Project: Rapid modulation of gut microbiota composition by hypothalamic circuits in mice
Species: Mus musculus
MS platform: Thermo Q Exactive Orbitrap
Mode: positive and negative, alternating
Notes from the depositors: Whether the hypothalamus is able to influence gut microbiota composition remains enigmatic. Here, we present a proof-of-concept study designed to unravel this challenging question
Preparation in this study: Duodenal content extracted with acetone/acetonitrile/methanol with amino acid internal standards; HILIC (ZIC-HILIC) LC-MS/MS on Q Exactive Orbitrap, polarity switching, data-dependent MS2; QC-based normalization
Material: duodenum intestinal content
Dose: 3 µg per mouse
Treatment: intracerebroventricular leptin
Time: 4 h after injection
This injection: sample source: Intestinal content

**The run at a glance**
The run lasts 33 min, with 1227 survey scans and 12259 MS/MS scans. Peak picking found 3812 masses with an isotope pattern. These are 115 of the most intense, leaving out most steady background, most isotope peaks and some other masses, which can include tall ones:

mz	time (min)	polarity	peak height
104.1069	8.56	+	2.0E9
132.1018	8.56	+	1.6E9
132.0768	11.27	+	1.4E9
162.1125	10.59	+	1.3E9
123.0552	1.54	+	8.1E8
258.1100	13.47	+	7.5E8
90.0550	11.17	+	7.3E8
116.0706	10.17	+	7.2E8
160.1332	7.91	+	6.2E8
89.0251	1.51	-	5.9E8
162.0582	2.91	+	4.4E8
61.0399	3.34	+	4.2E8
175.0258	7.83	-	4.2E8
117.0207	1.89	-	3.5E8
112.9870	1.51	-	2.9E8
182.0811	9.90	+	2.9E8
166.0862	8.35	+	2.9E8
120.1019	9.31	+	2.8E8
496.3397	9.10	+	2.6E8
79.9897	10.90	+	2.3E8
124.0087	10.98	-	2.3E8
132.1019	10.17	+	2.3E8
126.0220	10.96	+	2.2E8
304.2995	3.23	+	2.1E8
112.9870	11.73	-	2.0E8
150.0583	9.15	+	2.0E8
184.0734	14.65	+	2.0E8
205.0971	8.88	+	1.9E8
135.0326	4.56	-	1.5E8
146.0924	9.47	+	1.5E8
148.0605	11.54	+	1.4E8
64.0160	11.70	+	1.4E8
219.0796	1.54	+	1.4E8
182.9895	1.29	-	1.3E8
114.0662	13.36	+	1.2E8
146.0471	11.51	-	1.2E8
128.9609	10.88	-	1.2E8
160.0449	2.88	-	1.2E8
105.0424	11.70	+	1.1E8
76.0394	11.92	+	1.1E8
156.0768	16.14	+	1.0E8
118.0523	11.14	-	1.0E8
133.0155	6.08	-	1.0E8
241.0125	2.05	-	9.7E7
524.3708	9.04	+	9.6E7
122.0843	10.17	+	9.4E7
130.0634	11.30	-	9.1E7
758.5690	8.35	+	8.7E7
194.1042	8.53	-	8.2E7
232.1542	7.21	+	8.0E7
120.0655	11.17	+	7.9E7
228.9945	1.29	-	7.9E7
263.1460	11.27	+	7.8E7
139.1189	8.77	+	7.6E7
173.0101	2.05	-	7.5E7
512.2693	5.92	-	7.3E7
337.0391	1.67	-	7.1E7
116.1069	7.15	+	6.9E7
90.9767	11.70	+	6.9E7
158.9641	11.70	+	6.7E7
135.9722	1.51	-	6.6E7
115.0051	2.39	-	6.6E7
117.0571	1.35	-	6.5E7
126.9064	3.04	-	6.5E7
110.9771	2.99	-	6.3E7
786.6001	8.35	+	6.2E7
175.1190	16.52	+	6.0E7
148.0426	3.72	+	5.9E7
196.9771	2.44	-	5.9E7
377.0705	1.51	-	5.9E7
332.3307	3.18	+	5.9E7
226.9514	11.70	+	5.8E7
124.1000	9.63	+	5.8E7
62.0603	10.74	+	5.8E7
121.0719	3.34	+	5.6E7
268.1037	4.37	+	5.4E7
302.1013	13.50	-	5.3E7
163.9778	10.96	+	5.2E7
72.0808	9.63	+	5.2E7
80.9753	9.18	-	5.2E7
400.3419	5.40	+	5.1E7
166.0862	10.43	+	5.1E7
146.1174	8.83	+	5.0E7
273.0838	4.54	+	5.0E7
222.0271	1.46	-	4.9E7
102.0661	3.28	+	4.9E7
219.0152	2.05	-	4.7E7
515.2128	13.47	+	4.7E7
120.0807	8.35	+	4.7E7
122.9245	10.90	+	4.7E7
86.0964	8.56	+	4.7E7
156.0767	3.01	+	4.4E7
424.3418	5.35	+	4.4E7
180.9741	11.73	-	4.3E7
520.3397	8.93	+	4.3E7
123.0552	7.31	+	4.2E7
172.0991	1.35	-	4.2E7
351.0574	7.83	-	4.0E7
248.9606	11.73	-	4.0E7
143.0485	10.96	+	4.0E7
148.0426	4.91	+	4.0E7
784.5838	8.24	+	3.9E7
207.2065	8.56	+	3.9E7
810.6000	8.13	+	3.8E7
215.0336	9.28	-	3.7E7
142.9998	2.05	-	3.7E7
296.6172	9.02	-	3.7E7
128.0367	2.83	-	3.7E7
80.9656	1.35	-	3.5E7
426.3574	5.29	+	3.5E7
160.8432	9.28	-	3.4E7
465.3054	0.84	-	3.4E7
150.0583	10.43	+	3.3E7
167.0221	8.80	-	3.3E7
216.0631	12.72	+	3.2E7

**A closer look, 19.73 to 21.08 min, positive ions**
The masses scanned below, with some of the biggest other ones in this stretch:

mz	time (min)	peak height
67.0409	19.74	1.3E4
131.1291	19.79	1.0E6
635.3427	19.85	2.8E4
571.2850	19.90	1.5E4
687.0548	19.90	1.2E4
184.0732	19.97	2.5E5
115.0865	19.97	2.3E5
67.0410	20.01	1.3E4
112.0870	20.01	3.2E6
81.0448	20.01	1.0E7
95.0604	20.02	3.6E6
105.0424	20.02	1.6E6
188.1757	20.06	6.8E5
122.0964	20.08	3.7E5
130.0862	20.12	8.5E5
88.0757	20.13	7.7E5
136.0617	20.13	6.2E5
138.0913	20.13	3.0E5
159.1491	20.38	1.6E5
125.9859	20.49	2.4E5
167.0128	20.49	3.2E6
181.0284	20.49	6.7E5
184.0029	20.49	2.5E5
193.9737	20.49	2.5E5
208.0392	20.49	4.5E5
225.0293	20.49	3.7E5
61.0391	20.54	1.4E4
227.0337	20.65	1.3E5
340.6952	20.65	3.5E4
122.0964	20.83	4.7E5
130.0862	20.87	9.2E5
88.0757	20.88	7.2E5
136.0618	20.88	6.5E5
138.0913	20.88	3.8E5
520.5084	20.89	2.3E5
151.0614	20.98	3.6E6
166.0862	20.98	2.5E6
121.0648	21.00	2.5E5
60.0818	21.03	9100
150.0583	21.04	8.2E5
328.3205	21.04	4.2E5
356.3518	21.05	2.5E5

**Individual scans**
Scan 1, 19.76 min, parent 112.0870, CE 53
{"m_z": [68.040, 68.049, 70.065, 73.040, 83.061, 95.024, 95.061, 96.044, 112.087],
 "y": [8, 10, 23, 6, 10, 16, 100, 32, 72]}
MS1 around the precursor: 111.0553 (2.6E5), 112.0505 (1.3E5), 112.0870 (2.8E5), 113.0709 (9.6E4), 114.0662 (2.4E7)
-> Ion formula C5H10N3+; adduct and structure open. Class: Organonitrogen compounds. May be an in-source fragment.
Assigned peaks:
  112.087: C5H10N3+ precursor
  95.061: C5H7N2+ loss of NH3
  83.061: C4H7N2+ loss of CH3N
  70.065: C4H8N+ loss of CH2N2
  68.049: C4H6N+ loss of CH4N2

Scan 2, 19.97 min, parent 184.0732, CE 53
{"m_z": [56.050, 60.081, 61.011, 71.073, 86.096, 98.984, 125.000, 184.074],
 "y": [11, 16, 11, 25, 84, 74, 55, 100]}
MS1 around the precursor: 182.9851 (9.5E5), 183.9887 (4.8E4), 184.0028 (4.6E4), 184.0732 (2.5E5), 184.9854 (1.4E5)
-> C5H15NO4P, seen as [M]+; assigned to Phosphocholine, C[N+](C)(C)CCOP(=O)([O-])O.
Ranked candidates for C5H14NO4P [M]+:
  0.95 Phosphocholine, C[N+](C)(C)CCOP(=O)([O-])O
  0.05 none of these
Assigned peaks:
  184.074: C5H15NO4P+ precursor
  125.000: C2H6O4P+ loss of C3H9N
  98.984: H4O4P+ loss of C5H11N
  86.096: C5H12N+ loss of H3PO4
  60.081: C3H10N+ protonated trimethylamine
  56.050: C3H6N+

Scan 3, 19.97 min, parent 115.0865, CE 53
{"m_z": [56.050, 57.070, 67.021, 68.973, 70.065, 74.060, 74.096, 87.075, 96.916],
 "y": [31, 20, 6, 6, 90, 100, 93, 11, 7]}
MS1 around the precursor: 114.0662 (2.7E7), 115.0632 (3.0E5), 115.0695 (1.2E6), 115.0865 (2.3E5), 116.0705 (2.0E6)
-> Ion formula C5H11N2O+; adduct and structure open.
Assigned peaks:
  74.060: C3H8NO+ loss of C2H3N
  70.065: C4H8N+ loss of CH3NO
  57.070: C4H9+ loss of CH2N2O
  56.050: C3H6N+ loss of C2H5NO

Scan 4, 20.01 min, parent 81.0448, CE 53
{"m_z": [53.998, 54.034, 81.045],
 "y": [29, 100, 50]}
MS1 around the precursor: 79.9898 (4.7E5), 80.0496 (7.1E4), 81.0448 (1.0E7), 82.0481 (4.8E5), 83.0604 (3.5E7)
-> Ion formula C4H5N2+; adduct and structure open. May be an in-source fragment.
Assigned peaks:
  81.045: C4H5N2+ precursor
  54.034: C3H4N+ loss of HCN

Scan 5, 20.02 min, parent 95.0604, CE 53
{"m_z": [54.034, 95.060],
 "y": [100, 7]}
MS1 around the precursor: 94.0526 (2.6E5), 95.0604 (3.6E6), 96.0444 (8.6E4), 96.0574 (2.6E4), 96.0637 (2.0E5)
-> Ion formula C5H7N2+; adduct and structure open.
Assigned peaks:
  95.060: C5H7N2+ precursor
  54.034: C3H4N+ loss of C2H3N

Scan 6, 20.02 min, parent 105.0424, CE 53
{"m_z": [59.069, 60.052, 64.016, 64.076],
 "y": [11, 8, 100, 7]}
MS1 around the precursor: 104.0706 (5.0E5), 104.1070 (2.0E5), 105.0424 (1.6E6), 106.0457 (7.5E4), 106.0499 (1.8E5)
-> Ion formula C4H6N2Na+; adduct and structure open. Another ion of the same compound would help confirm this.
Assigned peaks:
  64.016: C2H3NNa+ loss of C2H3N

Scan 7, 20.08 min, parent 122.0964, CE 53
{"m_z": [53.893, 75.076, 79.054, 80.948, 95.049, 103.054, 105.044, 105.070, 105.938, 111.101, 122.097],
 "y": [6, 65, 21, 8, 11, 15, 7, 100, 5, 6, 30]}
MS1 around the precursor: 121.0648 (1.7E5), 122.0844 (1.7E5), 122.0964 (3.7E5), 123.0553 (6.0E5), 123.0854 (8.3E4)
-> Ion formula C8H12N+; adduct and structure open.
Assigned peaks:
  122.097: C8H12N+ precursor
  105.070: C8H9+ loss of NH3
  79.054: C6H7+ loss of C2H5N

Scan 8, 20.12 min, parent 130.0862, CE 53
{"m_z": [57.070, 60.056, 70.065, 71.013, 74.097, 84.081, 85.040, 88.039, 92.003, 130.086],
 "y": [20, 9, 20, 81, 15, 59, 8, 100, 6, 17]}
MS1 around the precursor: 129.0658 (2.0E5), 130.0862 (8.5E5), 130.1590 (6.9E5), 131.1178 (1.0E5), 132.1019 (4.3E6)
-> Ion C6H12NO2+, likely [M+H]+ of C6H11NO2; structure open. Class: Carboxylic acids and derivatives.
Ranked candidates for C6H11NO2 [M+H]+:
  0.33 Pipecolic acid, O=C(O)C1CCCCN1
  0.04 2-iminohexanoic acid, CCCCC(=N)C(=O)O
  0.63 none of these
Assigned peaks:
  130.086: C6H12NO2+ precursor
  88.039: C3H6NO2+ loss of C3H6
  84.081: C5H10N+ loss of CH2O2
  74.097: C4H12N+ loss of C2O2
  71.013: C3H3O2+ loss of C3H9N
  70.065: C4H8N+ loss of C2H4O2
  57.070: C4H9+ loss of C2H3NO2

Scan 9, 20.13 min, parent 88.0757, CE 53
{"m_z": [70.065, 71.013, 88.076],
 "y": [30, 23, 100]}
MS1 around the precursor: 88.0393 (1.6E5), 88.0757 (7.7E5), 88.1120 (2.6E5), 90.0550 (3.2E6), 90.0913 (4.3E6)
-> Ion C4H10NO+, likely [M+H]+ of C4H9NO; structure open.
Ranked candidates for C4H9NO [M+H]+:
  0.15 2-(1-Aziridinyl)ethanol, OCCN1CC1
  0.06 pyrrolidin-3-ol, OC1CCNC1
  0.06 Morpholine, C1COCCN1
  0.04 3-aminobutan-2-one, CC(=O)C(C)N
  0.69 none of these
Assigned peaks:
  88.076: C4H10NO+ precursor
  70.065: C4H8N+ loss of H2O

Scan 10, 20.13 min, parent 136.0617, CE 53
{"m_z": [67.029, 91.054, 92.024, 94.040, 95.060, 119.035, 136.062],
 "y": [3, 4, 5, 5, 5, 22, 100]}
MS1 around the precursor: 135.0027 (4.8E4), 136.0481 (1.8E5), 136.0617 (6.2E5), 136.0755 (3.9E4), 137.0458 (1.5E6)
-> Ion formula C5H6N5+; adduct and structure open. Class: Imidazopyrimidines.
Assigned peaks:
  136.062: C5H6N5+ precursor
  119.035: C5H3N4+ loss of NH3
  94.040: C4H4N3+ loss of CH2N2
  92.024: C4H2N3+ loss of CH4N2
  67.029: C3H3N2+ loss of C2H3N3

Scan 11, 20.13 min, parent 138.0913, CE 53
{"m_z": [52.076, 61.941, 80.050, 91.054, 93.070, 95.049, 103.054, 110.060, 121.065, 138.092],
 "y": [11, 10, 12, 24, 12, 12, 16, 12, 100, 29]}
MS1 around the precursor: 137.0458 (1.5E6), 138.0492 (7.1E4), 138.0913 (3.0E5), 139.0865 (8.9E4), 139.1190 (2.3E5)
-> Ion C8H12NO+, likely [M+H]+ of C8H11NO; structure open. Class: Benzene and substituted derivatives.
Ranked candidates for C8H11NO [M+H]+:
  0.12 Tyramine, NCCc1ccc(O)cc1
  0.88 none of these
Assigned peaks:
  138.092: C8H12NO+ precursor
  121.065: C8H9O+ loss of NH3
  110.060: C6H8NO+ loss of C2H4
  103.054: C8H7+ loss of H2O + NH3
  95.049: C6H7O+ loss of C2H5N
  93.070: C7H9+ loss of CH3NO
  91.054: C7H7+ loss of CH5NO
  80.050: C5H6N+ loss of C3H6O

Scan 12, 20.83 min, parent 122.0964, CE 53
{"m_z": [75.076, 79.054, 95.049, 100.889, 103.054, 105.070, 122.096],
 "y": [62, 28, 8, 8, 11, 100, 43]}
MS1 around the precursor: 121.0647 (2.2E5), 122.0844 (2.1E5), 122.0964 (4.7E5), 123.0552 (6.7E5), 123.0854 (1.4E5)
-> Ion formula C8H12N+; adduct and structure open.
Assigned peaks:
  122.096: C8H12N+ precursor
  105.070: C8H9+ loss of NH3
  79.054: C6H7+ loss of C2H5N

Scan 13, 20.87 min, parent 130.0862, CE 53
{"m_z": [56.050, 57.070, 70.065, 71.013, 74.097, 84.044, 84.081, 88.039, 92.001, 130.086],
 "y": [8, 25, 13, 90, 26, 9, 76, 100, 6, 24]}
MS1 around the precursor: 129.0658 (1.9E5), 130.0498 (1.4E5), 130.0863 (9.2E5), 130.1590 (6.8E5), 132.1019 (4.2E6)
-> Ion C6H12NO2+, likely [M+H]+ of C6H11NO2; structure open. Class: Carboxylic acids and derivatives.
Ranked candidates for C6H11NO2 [M+H]+:
  0.33 Pipecolic acid, O=C(O)C1CCCCN1
  0.04 2-iminohexanoic acid, CCCCC(=N)C(=O)O
  0.63 none of these
Assigned peaks:
  130.086: C6H12NO2+ precursor
  88.039: C3H6NO2+ loss of C3H6
  84.081: C5H10N+ loss of CH2O2
  84.044: C4H6NO+ loss of C2H6O
  74.097: C4H12N+ loss of C2O2
  71.013: C3H3O2+ loss of C3H9N
  70.065: C4H8N+ loss of C2H4O2
  57.070: C4H9+ loss of C2H3NO2
  56.050: C3H6N+ loss of C3H6O2

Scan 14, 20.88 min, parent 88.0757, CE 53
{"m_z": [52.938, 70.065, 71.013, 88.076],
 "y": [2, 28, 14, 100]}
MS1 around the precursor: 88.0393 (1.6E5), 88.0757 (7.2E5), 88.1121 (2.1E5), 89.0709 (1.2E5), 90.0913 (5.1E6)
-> Ion C4H10NO+, likely [M+H]+ of C4H9NO; structure open.
Ranked candidates for C4H9NO [M+H]+:
  0.15 2-(1-Aziridinyl)ethanol, OCCN1CC1
  0.06 pyrrolidin-3-ol, OC1CCNC1
  0.06 Morpholine, C1COCCN1
  0.04 3-aminobutan-2-one, CC(=O)C(C)N
  0.69 none of these
Assigned peaks:
  88.076: C4H10NO+ precursor
  70.065: C4H8N+ loss of H2O

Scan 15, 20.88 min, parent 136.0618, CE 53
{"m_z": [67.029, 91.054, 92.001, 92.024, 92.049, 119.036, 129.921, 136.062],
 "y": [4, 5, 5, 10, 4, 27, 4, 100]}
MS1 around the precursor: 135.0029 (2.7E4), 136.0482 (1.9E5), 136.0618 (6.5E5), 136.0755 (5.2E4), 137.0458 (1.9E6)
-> Ion formula C5H6N5+; adduct and structure open. Class: Imidazopyrimidines.
Assigned peaks:
  136.062: C5H6N5+ precursor
  119.036: C5H3N4+ loss of NH3
  92.024: C4H2N3+ loss of CH4N2
  67.029: C3H3N2+ loss of C2H3N3

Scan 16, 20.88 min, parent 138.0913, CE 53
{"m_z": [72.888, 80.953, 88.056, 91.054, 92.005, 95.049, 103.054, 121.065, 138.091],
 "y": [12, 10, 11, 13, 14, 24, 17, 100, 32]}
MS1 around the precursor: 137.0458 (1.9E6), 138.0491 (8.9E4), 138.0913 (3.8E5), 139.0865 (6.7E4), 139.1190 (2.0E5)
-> Ion formula C8H12NO+; adduct and structure open. Class: Benzene and substituted derivatives.
Assigned peaks:
  138.091: C8H12NO+ precursor
  121.065: C8H9O+ loss of NH3
  103.054: C8H7+ loss of H2O + NH3
  95.049: C6H7O+ loss of C2H5N
  91.054: C7H7+ loss of CH5NO

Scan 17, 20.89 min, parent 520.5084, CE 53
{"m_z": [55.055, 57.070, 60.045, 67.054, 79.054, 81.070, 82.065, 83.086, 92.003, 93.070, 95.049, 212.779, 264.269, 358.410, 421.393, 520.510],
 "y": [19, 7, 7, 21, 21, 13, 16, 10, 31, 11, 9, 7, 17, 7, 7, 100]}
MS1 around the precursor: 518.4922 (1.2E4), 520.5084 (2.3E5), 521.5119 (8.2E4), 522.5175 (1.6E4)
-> Cer 18:1;O2/16:0, C34H67NO3, [M+H-H2O]+; ceramide by its class-specific fragments.
Assigned peaks:
  520.510: C34H66NO2+ precursor
  264.269: C18H34N+
  95.049: C6H7O+
  93.070: C7H9+
  83.086: C6H11+
  82.065: C5H8N+
  81.070: C6H9+
  79.054: C6H7+
  67.054: C5H7+
  60.045: C2H6NO+
  57.070: C4H9+
  55.055: C4H7+

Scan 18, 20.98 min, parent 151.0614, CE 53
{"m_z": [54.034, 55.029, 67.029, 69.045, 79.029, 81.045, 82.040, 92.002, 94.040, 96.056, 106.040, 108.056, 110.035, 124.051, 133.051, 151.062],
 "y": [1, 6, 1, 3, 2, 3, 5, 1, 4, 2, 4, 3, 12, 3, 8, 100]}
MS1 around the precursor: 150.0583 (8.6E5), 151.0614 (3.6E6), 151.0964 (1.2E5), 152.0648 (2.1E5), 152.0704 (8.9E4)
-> Level 3: related to the [M+H]+ ion of Hypoxanthine, O=c1[nH]cnc2[nH]cnc12, with +CH2 (+14.0157 Da). Formula C6H6N4O, [M+H]+. The scaffold is a hypothesis.
Assigned peaks:
  151.062: C6H7N4O+ precursor
  133.051: C6H5N4+ loss of H2O
  124.051: C5H6N3O+ loss of HCN
  110.035: C4H4N3O+ loss of C2H3N
  108.056: C5H6N3+ loss of HNCO
  106.040: C5H4N3+ loss of CH3NO
  96.056: C4H6N3+ loss of C2HNO
  94.040: C4H4N3+ loss of C2H3NO
  82.040: C3H4N3+ loss of C3H3NO
  81.045: C4H5N2+ loss of C2H2N2O
  79.029: C4H3N2+ loss of C2H4N2O
  69.045: C3H5N2+ loss of C3H2N2O
  67.029: C3H3N2+ loss of C3H4N2O
  55.029: C2H3N2+ loss of C4H4N2O
  54.034: C3H4N+ loss of C3H3N3O

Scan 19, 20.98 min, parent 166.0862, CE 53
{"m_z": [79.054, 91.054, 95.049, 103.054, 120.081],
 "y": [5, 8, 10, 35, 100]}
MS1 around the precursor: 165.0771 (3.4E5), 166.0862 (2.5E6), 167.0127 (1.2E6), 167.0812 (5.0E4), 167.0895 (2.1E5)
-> C9H11NO2, seen as [M+H]+. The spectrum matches Phenylalanine, NC(Cc1ccccc1)C(=O)O (MSI level 2). Class: Carboxylic acids and derivatives.
Assigned peaks:
  120.081: C8H10N+ phenylalanine immonium
  103.054: C8H7+ loss of CH5NO2
  95.049: C6H7O+ loss of C3H5NO
  91.054: C7H7+ benzyl/tropylium
  79.054: C6H7+ loss of C3H5NO2

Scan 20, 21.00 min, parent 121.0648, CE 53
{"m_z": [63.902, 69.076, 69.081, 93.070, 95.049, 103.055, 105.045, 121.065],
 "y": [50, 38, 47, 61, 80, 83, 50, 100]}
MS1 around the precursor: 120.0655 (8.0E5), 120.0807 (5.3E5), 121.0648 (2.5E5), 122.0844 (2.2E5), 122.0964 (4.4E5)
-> Ion formula C8H9O+; adduct and structure open.
Assigned peaks:
  121.065: C8H9O+ precursor
  103.055: C8H7+ loss of H2O
  95.049: C6H7O+ loss of C2H2
  93.070: C7H9+ loss of CO

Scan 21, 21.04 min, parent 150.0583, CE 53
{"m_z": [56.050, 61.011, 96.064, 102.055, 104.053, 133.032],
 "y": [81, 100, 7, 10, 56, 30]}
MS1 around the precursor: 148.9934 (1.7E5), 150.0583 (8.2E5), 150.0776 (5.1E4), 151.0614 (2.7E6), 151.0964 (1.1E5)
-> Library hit: Methionine; C5H11NO2S; [M+H]+; CSCCC(N)C(=O)O. Belongs to Carboxylic acids and derivatives.
Assigned peaks:
  133.032: C5H9O2S+ loss of NH3
  104.053: C4H10NS+ loss of CH2O2
  102.055: C4H8NO2+ loss of CH4S
  61.011: C2H5S+ loss of C3H7NO2
  56.050: C3H6N+ loss of C2H6O2S

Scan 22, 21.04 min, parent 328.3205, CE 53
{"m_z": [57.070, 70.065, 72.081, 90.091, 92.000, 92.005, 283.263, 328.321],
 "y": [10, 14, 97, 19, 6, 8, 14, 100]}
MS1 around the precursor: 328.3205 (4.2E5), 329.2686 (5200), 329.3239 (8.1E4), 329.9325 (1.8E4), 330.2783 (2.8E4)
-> Ion C20H42NO2+, likely [M+H]+ of C20H41NO2; structure open. Class: Fatty Acyls.
Ranked candidates for C20H41NO2 [M+H]+:
  0.16 2-(dimethylamino)ethyl hexadecanoate, CCCCCCCCCCCCCCCC(=O)OCCN(C)C
  0.09 1-(dimethylamino)ethyl hexadecanoate, CCCCCCCCCCCCCCCC(=O)OC(C)N(C)C
  0.75 none of these
Assigned peaks:
  328.321: C20H42NO2+ precursor
  283.263: C18H35O2+ loss of C2H7N
  90.091: C4H12NO+
  72.081: C4H10N+
  70.065: C4H8N+
  57.070: C4H9+

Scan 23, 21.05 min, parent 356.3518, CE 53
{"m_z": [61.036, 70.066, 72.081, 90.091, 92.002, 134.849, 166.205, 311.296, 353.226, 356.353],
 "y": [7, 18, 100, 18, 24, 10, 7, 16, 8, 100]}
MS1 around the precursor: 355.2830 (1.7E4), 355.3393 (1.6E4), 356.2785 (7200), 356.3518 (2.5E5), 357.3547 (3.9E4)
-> Ion C22H46NO2+, likely [M+H]+ of C22H45NO2; structure open. Class: Fatty Acyls.
Ranked candidates for C22H45NO2 [M+H]+:
  0.28 2-(dimethylamino)ethyl octadecanoate, CCCCCCCCCCCCCCCCCC(=O)OCCN(C)C
  0.04 1-(dimethylamino)ethyl octadecanoate, CCCCCCCCCCCCCCCCCC(=O)OC(C)N(C)C
  0.68 none of these
Assigned peaks:
  356.353: C22H46NO2+ precursor
  90.091: C4H12NO+
  72.081: C4H10N+
  70.066: C4H8N+

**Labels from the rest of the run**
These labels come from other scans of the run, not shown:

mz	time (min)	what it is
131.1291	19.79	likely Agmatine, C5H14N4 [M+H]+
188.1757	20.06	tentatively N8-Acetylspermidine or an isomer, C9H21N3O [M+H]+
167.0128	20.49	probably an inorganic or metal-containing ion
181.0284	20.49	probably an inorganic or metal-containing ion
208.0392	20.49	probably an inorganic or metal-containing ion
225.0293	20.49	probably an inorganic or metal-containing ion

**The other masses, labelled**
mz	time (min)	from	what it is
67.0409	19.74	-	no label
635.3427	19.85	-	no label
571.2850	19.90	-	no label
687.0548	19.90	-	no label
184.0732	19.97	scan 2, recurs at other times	Phosphocholine, C5H15NO4P [M]+ (perhaps background, or a peak's tail)
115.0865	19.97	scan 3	C5H11N2O+
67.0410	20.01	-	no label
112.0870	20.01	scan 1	C5H10N3+
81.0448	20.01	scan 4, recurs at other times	C4H5N2+ (perhaps background, or a peak's tail)
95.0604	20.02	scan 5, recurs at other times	C5H7N2+ (perhaps background, or a peak's tail)
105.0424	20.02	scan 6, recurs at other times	probably C4H6N2Na+ (perhaps background, or a peak's tail)
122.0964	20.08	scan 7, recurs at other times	C8H12N+ (perhaps background, or a peak's tail)
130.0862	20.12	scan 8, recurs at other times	probably C6H11NO2 [M+H]+ (perhaps background, or a peak's tail)
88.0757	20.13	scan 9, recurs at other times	probably C4H9NO [M+H]+ (perhaps background, or a peak's tail)
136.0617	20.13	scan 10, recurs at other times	C5H6N5+ (perhaps background, or a peak's tail)
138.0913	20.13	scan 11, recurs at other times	probably C8H11NO [M+H]+ (perhaps background, or a peak's tail)
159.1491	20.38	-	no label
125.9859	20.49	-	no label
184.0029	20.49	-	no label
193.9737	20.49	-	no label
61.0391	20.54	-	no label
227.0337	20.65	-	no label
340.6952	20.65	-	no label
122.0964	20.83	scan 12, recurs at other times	C8H12N+ (perhaps background, or a peak's tail)
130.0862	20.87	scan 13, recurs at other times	probably C6H11NO2 [M+H]+ (perhaps background, or a peak's tail)
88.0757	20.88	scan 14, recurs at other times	probably C4H9NO [M+H]+ (perhaps background, or a peak's tail)
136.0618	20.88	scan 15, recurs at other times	C5H6N5+ (perhaps background, or a peak's tail)
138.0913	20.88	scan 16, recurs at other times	C8H12NO+ (perhaps background, or a peak's tail)
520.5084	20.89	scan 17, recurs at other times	Cer 18:1;O2/16:0, C34H67NO3 [M+H-H2O]+ (perhaps background, or a peak's tail)
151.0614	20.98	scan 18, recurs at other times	probably C6H6N4O [M+H]+ (perhaps background, or a peak's tail)
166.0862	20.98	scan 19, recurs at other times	putatively Phenylalanine, C9H11NO2 [M+H]+ (perhaps background, or a peak's tail)
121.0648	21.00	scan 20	C8H9O+
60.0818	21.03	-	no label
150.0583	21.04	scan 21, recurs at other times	putatively Methionine, C5H11NO2S [M+H]+ (perhaps background, or a peak's tail)
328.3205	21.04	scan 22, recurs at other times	probably C20H41NO2 [M+H]+ (perhaps background, or a peak's tail)
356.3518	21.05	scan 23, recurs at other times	probably C22H45NO2 [M+H]+ (perhaps background, or a peak's tail)